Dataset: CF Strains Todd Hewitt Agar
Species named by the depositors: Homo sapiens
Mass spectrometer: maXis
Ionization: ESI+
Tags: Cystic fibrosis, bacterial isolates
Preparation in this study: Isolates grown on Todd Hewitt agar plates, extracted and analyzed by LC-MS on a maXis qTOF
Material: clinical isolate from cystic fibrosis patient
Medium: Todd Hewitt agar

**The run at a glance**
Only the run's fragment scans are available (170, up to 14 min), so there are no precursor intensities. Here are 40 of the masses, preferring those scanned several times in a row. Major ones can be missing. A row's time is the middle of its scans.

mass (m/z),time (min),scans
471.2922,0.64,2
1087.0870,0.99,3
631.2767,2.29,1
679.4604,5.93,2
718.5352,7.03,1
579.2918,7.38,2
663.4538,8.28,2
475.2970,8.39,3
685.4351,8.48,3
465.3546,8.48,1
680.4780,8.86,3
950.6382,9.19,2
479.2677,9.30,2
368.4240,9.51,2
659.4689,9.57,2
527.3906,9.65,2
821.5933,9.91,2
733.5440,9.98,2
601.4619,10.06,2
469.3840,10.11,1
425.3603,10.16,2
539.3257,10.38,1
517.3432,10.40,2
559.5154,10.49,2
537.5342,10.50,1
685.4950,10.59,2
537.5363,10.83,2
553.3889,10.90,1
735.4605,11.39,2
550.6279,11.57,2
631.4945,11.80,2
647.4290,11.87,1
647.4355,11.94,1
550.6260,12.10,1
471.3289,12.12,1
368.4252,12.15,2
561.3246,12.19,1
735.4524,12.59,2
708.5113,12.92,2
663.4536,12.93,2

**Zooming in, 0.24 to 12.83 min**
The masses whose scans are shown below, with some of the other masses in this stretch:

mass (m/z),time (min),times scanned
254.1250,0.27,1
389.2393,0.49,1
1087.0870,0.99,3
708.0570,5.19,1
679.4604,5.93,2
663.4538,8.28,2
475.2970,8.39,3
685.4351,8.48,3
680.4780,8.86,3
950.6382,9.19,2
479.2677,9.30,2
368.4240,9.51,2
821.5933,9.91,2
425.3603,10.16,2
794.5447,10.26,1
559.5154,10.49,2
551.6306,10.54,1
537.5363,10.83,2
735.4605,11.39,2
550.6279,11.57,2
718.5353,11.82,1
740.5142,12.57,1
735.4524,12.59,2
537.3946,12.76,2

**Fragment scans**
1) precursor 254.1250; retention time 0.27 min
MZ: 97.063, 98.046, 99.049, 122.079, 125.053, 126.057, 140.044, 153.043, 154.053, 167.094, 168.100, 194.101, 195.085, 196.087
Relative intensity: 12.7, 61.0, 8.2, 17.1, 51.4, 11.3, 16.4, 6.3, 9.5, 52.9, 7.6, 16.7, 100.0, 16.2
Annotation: Small ions: 140.044 C5H6N3O2+, 122.079 C4H12NO3+.

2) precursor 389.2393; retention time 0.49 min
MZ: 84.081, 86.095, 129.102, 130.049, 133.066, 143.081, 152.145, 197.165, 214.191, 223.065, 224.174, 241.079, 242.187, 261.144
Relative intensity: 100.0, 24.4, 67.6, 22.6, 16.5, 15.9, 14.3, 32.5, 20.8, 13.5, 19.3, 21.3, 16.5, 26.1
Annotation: Best ion formula, uncertain: C17H33N4O6+.
Peak formulas, by exact mass:
- m/z 84.081 C5H10N+
- m/z 86.095 C5H12N+
- m/z 129.102 C6H13N2O+
- m/z 130.049 C5H8NO3+
- m/z 143.081 C6H11N2O2+
- m/z 197.165 C11H21N2O+
- m/z 214.191 C11H24N3O+
- m/z 223.065 C5H11N4O6+
- m/z 224.174 C12H22N3O+
- m/z 261.144 C11H21N2O5+
Candidates for C17H32N4O6 [M+H]+, with the chance of each:
- 0.14 Lys-Leu-Glu, CC(C)CC(NC(=O)C(N)CCCCN)C(=O)NC(CCC(=O)O)C(=O)O
- 0.10 Leu-Lys-Glu, CC(C)CC(N)C(=O)NC(CCCCN)C(=O)NC(CCC(=O)O)C(=O)O
- 0.08 Lys-Ile-Glu, CCC(C)C(NC(=O)C(N)CCCCN)C(=O)NC(CCC(=O)O)C(=O)O
- 0.07 Lys-Glu-Ile, CCC(C)C(NC(=O)C(CCC(=O)O)NC(=O)C(N)CCCCN)C(=O)O
- 0.03 Ile-Lys-Glu, CCC(C)C(N)C(=O)NC(CCCCN)C(=O)NC(CCC(=O)O)C(=O)O
- 0.58 not listed

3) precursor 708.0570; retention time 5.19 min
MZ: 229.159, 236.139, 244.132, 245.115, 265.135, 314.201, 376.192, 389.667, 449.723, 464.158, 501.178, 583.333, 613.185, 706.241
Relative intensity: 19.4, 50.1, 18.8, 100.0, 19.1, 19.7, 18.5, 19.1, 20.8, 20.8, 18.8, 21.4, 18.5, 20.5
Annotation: No confident match or formula.

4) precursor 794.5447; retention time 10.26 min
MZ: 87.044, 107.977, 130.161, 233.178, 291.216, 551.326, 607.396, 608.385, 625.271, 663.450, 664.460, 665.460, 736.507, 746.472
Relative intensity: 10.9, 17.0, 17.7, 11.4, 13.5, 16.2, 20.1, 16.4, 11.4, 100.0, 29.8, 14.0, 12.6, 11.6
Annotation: Small ions: 87.044 C4H7O2+.

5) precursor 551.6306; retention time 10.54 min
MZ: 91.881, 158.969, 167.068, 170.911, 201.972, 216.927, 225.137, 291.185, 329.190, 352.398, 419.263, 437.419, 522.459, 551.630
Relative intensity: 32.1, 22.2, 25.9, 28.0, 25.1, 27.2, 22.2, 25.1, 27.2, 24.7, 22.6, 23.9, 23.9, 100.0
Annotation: Best ion formula, uncertain: C38H80N+. The selected precursor is its M+1 isotope peak.

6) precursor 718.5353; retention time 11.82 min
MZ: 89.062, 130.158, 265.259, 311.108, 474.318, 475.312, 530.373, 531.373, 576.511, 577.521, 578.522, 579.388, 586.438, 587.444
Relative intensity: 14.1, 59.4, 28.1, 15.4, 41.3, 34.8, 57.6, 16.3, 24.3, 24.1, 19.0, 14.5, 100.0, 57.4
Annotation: Likely the lipid PE 34:1 (C39H76NO8P, [M+H]+).
Peak formulas, by exact mass:
- m/z 130.158 C8H20N+
- m/z 474.318 C21H49NO8P+
- m/z 576.511 C33H71NO4P+
- m/z 577.521 C37H69O4+
- m/z 578.522 C33H73NO4P+

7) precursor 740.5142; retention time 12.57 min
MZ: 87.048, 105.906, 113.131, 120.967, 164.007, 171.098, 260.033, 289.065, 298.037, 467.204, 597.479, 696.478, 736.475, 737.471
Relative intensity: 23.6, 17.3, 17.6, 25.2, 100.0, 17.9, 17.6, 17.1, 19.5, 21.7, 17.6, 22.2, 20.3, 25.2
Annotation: Best ion formula, uncertain: C39H76NNaO8P+. This scan alone may not settle the call.

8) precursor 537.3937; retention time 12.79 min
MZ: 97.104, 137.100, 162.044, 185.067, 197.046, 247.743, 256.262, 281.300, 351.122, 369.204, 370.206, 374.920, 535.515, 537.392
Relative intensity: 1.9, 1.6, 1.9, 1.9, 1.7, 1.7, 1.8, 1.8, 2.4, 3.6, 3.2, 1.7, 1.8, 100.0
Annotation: Best ion formula, uncertain: C35H53O4+.

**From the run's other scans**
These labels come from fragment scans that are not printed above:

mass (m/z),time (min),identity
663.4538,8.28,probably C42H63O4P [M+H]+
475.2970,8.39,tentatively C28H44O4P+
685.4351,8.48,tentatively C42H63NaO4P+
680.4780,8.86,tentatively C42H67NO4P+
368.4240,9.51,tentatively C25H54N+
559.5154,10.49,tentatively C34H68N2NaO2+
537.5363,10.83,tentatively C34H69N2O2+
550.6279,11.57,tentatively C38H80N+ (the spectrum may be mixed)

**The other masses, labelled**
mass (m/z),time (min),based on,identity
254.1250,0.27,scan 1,unlabelled
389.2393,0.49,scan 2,tentatively C17H33N4O6+
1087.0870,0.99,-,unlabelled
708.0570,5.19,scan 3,unlabelled
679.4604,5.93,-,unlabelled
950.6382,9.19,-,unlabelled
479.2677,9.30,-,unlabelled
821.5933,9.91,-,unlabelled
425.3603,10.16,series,"probably a PEG-type polymer or detergent, one of a series 44.026 Da apart in neutral mass"
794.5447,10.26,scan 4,unlabelled
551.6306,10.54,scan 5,perhaps an isotope peak of C38H80N+
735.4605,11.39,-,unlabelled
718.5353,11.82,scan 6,"likely PE 34:1, C39H76NO8P [M+H]+"
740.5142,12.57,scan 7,tentatively C39H76NNaO8P+
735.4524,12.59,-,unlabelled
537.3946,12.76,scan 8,tentatively C35H53O4+